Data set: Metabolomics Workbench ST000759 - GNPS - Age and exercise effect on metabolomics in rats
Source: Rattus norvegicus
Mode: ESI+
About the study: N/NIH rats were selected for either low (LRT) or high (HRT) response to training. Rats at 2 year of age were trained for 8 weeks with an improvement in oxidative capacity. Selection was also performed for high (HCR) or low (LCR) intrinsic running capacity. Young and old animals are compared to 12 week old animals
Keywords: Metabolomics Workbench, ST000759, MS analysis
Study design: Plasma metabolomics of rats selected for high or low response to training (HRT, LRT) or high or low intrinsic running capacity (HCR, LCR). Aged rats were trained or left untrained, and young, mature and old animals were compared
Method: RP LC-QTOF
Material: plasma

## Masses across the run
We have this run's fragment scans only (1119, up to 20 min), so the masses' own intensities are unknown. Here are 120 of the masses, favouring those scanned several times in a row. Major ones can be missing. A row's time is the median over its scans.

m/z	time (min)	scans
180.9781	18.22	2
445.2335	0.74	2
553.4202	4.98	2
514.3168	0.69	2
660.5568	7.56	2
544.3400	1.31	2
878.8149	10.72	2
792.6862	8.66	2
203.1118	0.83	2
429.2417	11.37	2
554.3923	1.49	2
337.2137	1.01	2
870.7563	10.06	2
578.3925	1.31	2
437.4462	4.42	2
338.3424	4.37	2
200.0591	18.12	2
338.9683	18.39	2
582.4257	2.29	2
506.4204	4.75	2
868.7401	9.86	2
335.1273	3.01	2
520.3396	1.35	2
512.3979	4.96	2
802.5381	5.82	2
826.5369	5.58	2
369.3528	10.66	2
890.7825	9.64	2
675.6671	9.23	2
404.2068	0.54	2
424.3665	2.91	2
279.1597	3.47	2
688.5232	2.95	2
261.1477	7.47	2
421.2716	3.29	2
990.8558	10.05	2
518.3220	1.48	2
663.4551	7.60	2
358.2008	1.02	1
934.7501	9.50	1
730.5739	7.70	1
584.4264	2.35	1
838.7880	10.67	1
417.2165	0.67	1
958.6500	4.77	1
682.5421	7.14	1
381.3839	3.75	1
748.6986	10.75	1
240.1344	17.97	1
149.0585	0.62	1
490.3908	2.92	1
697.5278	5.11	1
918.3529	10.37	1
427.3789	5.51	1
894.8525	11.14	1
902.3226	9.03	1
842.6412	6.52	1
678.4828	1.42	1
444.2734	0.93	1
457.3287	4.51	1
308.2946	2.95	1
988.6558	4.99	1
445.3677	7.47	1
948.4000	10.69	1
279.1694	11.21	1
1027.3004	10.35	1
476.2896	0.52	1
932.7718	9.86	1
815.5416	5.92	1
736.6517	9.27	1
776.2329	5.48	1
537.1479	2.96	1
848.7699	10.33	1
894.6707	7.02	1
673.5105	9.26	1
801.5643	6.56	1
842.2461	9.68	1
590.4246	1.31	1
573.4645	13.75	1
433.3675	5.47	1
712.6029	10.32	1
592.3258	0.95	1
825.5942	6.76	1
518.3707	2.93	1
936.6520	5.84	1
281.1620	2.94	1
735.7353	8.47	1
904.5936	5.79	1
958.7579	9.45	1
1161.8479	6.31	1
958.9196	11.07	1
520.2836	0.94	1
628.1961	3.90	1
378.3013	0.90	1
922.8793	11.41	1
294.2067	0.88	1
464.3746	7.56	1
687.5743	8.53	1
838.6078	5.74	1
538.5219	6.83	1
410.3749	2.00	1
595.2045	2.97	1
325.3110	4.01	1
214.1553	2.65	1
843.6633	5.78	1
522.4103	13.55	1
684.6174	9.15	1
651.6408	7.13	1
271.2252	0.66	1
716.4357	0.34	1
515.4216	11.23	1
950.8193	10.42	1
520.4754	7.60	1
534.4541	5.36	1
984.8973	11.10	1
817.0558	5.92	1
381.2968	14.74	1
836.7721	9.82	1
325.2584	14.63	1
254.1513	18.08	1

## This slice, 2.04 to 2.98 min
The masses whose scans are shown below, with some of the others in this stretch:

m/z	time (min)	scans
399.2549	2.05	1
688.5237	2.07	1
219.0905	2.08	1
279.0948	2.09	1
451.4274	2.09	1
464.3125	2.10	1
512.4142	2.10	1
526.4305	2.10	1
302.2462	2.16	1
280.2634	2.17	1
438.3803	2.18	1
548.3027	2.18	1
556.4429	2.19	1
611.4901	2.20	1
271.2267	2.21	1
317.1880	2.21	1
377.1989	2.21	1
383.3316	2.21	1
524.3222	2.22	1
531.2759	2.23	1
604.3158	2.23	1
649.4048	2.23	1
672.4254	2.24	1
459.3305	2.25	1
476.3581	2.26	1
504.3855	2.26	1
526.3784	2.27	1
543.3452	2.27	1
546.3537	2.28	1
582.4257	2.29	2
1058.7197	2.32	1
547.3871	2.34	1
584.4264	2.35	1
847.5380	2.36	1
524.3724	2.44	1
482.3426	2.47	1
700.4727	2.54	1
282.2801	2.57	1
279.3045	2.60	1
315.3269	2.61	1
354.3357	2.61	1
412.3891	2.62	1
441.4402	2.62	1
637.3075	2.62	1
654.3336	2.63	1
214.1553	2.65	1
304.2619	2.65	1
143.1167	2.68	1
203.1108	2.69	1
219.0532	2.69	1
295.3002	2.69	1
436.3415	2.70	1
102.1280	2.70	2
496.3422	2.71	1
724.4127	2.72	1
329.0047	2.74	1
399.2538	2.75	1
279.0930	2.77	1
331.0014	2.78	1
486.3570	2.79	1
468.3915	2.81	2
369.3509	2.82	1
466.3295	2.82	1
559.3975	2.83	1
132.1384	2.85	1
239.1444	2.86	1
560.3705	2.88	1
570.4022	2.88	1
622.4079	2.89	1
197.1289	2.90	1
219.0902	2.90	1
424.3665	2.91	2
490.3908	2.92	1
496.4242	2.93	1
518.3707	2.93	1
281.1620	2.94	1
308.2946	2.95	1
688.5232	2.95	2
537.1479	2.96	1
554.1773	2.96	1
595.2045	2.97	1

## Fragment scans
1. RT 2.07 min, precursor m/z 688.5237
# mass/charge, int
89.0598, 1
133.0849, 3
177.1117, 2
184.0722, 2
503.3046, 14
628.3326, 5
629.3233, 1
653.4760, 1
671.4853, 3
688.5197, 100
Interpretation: Likely formula C34H70O12 ([M+NH4]+, ion C34H74NO12+). Confidence 0.87. Class: Organooxygen compounds.
Peaks:
- 688.5197 precursor
- 503.3046 C22H47O12+
- 177.1117 C8H17O4+
- 89.0598 C4H9O2+
Ranked candidates for C34H70O12 [M+NH4]+:
- CCCCCCCCCCCCOCCOCCOCCOCCOCCOCCOCCOCCOCCOCCOCCO, p=0.15
- CCCCCCCCCCC(C)OCCOCCOCCOCCOCCOCCOCCOCCOCCOCCOCCO (in silico), p=0.05
- not listed, p=0.80

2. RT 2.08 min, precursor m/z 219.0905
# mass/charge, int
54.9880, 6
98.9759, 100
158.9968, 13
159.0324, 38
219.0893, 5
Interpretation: Reads as metal adduct ion. Confidence 0.71.

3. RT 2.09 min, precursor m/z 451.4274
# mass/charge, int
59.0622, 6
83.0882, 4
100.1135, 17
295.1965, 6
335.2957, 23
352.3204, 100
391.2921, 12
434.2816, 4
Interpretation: Candidate ion formulas, none certain: C28H55N2O2+, score 0.42. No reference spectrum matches.

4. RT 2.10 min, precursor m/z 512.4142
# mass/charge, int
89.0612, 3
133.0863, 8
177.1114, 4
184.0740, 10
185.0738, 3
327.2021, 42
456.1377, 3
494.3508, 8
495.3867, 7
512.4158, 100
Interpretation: Likely formula C26H54O8 ([M+NH4]+, ion C26H58NO8+). Confidence 0.92. Class: Organooxygen compounds.
Peaks:
- 512.4158 precursor
- 495.3867 C26H55O8+
- 327.2021 C14H31O8+
- 177.1114 C8H17O4+
- 133.0863 C6H13O3+
Ranked candidates for C26H54O8 [M+NH4]+:
- Dodecylheptaglycol, CCCCCCCCCCCCOCCOCCOCCOCCOCCOCCOCCO, p=0.13
- CCCCCCCCCCC(C)OCCOCCOCCOCCOCCOCCOCCO (in silico), p=0.07
- CCCCCCCC(CCCC)OCCOCCOCCOCCOCCOCCOCCO, p=0.06
- not listed, p=0.74

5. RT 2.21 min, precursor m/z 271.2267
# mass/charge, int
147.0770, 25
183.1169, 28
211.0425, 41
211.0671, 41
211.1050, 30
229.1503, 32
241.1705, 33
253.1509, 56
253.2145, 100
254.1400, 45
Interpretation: Best ion formula, uncertain: C16H31O3+.

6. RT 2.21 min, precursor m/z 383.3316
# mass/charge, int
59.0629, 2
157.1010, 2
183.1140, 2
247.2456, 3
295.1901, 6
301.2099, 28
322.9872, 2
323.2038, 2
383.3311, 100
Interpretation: Best ion formula, uncertain: C27H43O+. This spectrum alone may not be enough to confirm it.

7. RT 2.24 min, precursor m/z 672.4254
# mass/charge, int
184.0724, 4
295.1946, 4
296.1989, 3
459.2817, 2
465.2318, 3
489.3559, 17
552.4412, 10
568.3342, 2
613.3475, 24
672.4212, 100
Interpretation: Best ion formula, uncertain: C33H64NNaO9P+. Confidence 0.65.
Peaks:
- 672.4212 precursor
- 613.3475 C30H55NaO9P+
- 568.3342 C28H52NNaO7P+
- 552.4412 C29H63NO6P+
- 295.1946 C20H25NO+•

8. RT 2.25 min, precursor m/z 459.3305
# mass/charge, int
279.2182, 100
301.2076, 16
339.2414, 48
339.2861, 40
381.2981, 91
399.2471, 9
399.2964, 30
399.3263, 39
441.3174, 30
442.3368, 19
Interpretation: Best ion formula, uncertain: C25H47O7+. This ion alone may not settle the call.

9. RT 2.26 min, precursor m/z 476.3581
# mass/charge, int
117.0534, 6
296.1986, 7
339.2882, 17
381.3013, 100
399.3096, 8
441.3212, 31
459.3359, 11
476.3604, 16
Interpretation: Best ion formula, uncertain: C25H50NO7+.
Peaks:
- 476.3604 precursor
- 441.3212 C25H45O6+
- 399.3096 C23H43O5+
- 381.3013 C23H41O4+
- 339.2882 C21H39O3+

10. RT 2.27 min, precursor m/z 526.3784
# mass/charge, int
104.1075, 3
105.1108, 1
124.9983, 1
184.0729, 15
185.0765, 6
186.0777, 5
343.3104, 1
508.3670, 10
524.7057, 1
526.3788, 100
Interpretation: Best ion formula, uncertain: C26H55NO7P+. The selected precursor is its M+2 isotope peak.

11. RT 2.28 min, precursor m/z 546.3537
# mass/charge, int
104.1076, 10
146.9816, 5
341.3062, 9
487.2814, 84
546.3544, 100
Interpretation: Lipid LPC 18:0 (C26H54NO7P, [M+Na]+), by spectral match. The spectrum gives chain length, not branching or attachment site. (lysophosphatidylcholine).
Peaks:
- 546.3544 precursor
- 487.2814 C23H45NaO7P+
- 341.3062 C21H41O3+
- 146.9816 C2H5NaO4P+
- 104.1076 C5H14NO+

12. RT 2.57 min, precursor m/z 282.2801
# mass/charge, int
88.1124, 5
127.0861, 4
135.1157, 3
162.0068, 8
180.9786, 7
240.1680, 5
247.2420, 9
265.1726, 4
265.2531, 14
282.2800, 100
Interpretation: Composition C18H36NO+; not identified further.

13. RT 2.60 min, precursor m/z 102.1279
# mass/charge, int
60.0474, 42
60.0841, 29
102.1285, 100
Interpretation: Best ion formula, uncertain: C6H16N+.

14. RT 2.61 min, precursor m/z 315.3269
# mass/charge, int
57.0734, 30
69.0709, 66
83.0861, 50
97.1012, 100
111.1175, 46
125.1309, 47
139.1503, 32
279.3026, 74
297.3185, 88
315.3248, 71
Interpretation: Low-mass fragments fit 111.1175 C8H15+, 97.1012 C7H13+, 83.0861 C6H11+, 69.0709 C5H9+. Formula: undetermined. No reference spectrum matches.

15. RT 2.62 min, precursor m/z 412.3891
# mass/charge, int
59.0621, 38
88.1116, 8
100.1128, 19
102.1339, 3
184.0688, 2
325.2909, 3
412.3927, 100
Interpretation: Low-mass fragments fit 100.1128 C6H14N+, 88.1116 C5H14N+. Formula: undetermined. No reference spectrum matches.

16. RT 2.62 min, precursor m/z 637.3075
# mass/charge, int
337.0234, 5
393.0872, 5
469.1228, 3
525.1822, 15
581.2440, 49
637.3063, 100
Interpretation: Best ion formula, uncertain: C33H51O8P2+. This ion alone may not settle the call. Confidence 0.72.
Peaks:
- 637.3063 precursor
- 581.2440 C29H43O8P2+
- 525.1822 C25H35O8P2+
- 393.0872 C15H23O8P2+
- 337.0234 C11H15O8P2+

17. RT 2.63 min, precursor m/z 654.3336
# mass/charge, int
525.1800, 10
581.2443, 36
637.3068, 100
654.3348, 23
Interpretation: Best ion formula, uncertain: C33H54NO8P2+. Confidence 0.51.
Peaks:
- 654.3348 precursor
- 637.3068 C33H51O8P2+
- 581.2443 C29H43O8P2+
- 525.1800 C25H35O8P2+
Ranked candidates for C33H50O8P2 [M+NH4]+:
- CC(C)(C)c1ccc(OP2(=O)OCC3(CO2)COP(=O)(Oc2ccc(C(C)(C)C)cc2C(C)(C)C)OC3)c(C(C)(C)C)c1, p=0.38
- not listed, p=0.62

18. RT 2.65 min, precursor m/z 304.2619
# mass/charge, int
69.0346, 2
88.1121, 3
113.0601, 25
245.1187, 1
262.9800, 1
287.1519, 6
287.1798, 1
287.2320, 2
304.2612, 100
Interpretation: Composition C18H35NNaO+; not identified further. This ion alone may not settle the call.

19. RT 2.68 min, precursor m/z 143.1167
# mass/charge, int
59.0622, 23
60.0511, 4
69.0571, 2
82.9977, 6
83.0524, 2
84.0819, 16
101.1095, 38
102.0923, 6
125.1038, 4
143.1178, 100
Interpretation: Formula: undetermined. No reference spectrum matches.

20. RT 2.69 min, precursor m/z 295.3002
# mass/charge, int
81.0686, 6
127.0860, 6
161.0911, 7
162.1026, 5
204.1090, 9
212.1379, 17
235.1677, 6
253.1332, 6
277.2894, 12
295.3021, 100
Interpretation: Neutral losses: H2O to 277.2894. Formula: undetermined. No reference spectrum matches.

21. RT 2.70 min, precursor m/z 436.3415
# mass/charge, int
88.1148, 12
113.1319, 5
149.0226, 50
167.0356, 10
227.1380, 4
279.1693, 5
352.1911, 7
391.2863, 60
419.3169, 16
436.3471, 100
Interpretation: Neutral losses: NH3 to 419.3169. Low-mass fragments fit 113.1319 C8H17+. Formula: undetermined. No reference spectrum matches.

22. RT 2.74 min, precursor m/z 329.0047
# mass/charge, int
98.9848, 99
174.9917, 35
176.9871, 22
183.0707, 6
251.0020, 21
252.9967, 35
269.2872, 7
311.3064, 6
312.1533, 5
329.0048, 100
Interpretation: Best ion formula, uncertain: C10H14KN2O4S2+. This spectrum alone may not be enough to confirm it. Confidence 0.63.
Peaks:
- 329.0048 precursor
- 251.0020 C9H10KNO3S+•
- 174.9917 C6H4KN2O2+
- 98.9848 C2H4KO2+
Ranked candidates for C10H14N2O4S2 [M+K]+:
- sultiame, NS(=O)(=O)c1ccc(N2CCCCS2(=O)=O)cc1, p=0.32
- not listed, p=0.68

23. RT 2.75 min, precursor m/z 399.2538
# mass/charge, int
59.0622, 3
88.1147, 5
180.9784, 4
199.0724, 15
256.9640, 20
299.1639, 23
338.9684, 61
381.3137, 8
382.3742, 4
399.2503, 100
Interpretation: Best ion formula, uncertain: C18H40O7P+.

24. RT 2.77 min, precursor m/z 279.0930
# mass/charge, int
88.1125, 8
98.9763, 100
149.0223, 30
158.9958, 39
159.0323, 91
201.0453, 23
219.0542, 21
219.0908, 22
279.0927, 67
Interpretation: Reads as metal adduct ion. Confidence 0.62.

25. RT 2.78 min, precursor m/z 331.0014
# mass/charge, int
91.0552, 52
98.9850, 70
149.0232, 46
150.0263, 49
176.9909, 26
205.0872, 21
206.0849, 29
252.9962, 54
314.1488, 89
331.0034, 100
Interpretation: Low-mass fragments fit 91.0552 C7H7+. Formula: undetermined. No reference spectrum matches.

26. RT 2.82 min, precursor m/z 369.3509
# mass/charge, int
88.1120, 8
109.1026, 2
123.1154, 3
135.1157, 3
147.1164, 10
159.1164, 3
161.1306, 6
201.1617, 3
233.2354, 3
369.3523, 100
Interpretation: Composition C27H45+; not identified further. A better scan would help confirm this.

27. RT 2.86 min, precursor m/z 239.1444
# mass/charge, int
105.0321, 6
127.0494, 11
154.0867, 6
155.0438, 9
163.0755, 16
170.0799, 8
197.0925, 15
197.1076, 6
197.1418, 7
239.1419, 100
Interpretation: Formula: undetermined. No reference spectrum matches.

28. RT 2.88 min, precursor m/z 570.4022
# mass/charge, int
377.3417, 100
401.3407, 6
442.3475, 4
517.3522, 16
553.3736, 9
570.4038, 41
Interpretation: [M+NH4]+ of C31H52O8; a weak lead is CCCCCCCCCCCCCCCCCCCc1cc(O)cc(OC2OC(C(=O)O)C(O)C(O)C2O)c1 or something close to it. Confidence 0.70.
Peaks:
- 570.4038 precursor
- 553.3736 C31H53O8+
- 517.3522 C31H49O6+
- 401.3407 C27H45O2+
- 377.3417 C25H45O2+

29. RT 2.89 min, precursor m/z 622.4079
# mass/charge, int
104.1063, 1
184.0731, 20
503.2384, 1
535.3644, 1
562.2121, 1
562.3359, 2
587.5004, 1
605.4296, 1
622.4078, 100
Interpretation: Probably PC 23:1;O, C31H60NO9P, as [M+H]+. Confidence 0.73.
Peaks:
- 622.4078 precursor
- 184.0731 C5H15NO4P+
- 104.1063 C5H14NO+

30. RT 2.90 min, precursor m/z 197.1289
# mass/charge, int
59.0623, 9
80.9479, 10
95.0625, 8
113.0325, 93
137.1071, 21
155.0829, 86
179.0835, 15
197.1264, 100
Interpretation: Neutral losses: C3H6 to 155.0829, C2H4O2 to 137.1071. Low-mass fragments fit 137.1071 C8H13N2+. Formula: undetermined. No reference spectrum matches.

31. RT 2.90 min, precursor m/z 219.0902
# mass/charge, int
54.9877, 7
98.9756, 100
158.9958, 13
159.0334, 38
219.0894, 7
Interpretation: Reads as metal adduct ion. Confidence 0.71.

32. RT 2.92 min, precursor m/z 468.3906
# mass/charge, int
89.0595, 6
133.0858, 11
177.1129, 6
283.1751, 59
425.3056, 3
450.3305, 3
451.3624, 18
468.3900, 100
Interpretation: [M+NH4]+ of C24H50O7; a weak lead is Hexaethylene glycol monododecyl ether, CCCCCCCCCCCCOCCOCCOCCOCCOCCOCCO or something close to it. Confidence 0.51. Class: Organooxygen compounds.
Peaks:
- 468.3900 precursor
- 451.3624 C24H51O7+
- 283.1751 C12H27O7+
Ranked candidates for C24H50O7 [M+NH4]+:
- Hexaethylene glycol monododecyl ether, CCCCCCCCCCCCOCCOCCOCCOCCOCCOCCO, p=0.27
- CCCCCCCCCCC(C)OCCOCCOCCOCCOCCOCCO (in silico), p=0.04
- CCCCCCCC(CCCC)OCCOCCOCCOCCOCCOCCO, p=0.03
- not listed, p=0.66

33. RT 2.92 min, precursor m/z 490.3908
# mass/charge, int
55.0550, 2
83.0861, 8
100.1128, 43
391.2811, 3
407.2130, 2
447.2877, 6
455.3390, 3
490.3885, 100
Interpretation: Best ion formula, uncertain: C30H52NO4+. A better scan would help confirm this. Confidence 0.73.
Peaks:
- 490.3885 precursor
- 100.1128 C6H14N+
- 83.0861 C6H11+
- 55.0550 C4H7+

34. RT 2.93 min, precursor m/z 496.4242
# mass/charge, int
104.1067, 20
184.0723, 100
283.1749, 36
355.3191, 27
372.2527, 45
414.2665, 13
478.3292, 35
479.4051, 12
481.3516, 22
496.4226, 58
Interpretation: Low-mass fragments fit 104.1067 C5H14NO+. Formula: undetermined. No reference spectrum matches.

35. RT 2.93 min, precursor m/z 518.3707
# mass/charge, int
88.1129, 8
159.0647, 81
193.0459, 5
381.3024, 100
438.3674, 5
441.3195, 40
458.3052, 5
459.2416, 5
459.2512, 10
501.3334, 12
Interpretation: Low-mass fragments fit 88.1129 C5H14N+. Candidate ion formulas, none certain: C27H52NO8+, score 0.29. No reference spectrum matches.

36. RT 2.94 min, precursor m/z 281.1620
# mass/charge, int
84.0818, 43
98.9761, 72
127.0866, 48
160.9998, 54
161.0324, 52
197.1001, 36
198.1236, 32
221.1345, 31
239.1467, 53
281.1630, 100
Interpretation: Low-mass fragments fit 84.0818 C5H10N+. Formula: undetermined. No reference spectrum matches.

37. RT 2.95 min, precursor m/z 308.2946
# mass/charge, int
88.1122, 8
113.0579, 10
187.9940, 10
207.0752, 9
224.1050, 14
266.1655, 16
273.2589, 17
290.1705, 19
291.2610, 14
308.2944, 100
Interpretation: Best ion formula, uncertain: C20H38NO+. A better scan would help confirm this.

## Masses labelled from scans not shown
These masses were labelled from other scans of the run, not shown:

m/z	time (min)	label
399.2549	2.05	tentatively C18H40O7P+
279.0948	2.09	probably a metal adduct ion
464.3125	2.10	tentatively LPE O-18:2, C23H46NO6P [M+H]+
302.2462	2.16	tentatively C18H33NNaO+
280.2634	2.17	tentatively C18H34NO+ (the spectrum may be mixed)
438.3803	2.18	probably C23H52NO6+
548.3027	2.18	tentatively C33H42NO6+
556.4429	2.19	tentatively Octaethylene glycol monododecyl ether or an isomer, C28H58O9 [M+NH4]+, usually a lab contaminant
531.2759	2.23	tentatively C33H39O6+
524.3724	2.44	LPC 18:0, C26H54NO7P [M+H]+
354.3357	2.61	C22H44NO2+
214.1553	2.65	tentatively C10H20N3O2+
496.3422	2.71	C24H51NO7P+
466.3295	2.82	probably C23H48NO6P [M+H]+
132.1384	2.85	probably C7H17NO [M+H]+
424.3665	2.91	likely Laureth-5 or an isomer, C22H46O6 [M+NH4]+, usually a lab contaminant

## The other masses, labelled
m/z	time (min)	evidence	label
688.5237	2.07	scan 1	probably C34H70O12 [M+NH4]+
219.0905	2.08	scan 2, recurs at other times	probably a metal adduct ion (perhaps background, or a peak's tail)
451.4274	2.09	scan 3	unlabelled
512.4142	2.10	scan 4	probably C26H54O8 [M+NH4]+
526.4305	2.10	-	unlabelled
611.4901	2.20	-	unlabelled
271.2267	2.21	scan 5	tentatively C16H31O3+
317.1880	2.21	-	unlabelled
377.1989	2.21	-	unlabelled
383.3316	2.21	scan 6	tentatively C27H43O+
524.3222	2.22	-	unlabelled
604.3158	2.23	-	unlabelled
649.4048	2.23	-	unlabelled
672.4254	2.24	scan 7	tentatively C33H64NNaO9P+
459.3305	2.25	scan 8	tentatively C25H47O7+
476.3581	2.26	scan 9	tentatively C25H50NO7+
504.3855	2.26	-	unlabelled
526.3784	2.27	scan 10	perhaps an isotope peak of C26H55NO7P+
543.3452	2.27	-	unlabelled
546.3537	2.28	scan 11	putatively LPC 18:0, C26H54NO7P [M+Na]+
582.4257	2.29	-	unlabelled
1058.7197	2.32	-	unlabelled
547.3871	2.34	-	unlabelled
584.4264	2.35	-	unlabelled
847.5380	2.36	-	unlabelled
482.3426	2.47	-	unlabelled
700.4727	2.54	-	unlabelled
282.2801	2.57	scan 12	probably C18H36NO+
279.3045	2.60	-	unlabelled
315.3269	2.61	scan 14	unlabelled
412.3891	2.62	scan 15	unlabelled
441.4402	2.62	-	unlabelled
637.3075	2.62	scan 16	tentatively C33H51O8P2+
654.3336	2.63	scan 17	tentatively C33H54NO8P2+
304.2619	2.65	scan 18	probably C18H35NNaO+
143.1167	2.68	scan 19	unlabelled
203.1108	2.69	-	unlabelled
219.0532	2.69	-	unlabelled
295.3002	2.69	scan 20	unlabelled
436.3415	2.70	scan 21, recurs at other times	unlabelled (perhaps background, or a peak's tail)
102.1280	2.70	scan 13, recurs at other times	tentatively C6H16N+ (perhaps background, or a peak's tail)
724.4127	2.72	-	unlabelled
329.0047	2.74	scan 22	tentatively C10H14KN2O4S2+
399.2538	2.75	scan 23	tentatively C18H40O7P+
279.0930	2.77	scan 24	probably a metal adduct ion
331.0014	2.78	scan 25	unlabelled
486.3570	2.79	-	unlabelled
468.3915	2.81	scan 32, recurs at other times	tentatively Hexaethylene glycol monododecyl ether or an isomer, C24H50O7 [M+NH4]+, usually a lab contaminant (perhaps background, or a peak's tail)
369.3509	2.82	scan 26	probably C27H45+
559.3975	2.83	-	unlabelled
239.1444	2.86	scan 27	unlabelled
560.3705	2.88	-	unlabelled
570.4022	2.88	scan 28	tentatively CCCCCCCCCCCCCCCCCCCc1cc(O)cc(OC2OC(C(=O)O)C(O)C(O)C2O)c1 or an isomer, C31H52O8 [M+NH4]+
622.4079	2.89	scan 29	likely PC 23:1;O, C31H60NO9P [M+H]+
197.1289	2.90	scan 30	unlabelled
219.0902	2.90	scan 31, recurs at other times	probably a metal adduct ion (perhaps background, or a peak's tail)
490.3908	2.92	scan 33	tentatively C30H52NO4+
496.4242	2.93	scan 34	unlabelled
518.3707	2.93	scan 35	unlabelled
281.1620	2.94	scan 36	unlabelled
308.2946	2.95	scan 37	tentatively C20H38NO+
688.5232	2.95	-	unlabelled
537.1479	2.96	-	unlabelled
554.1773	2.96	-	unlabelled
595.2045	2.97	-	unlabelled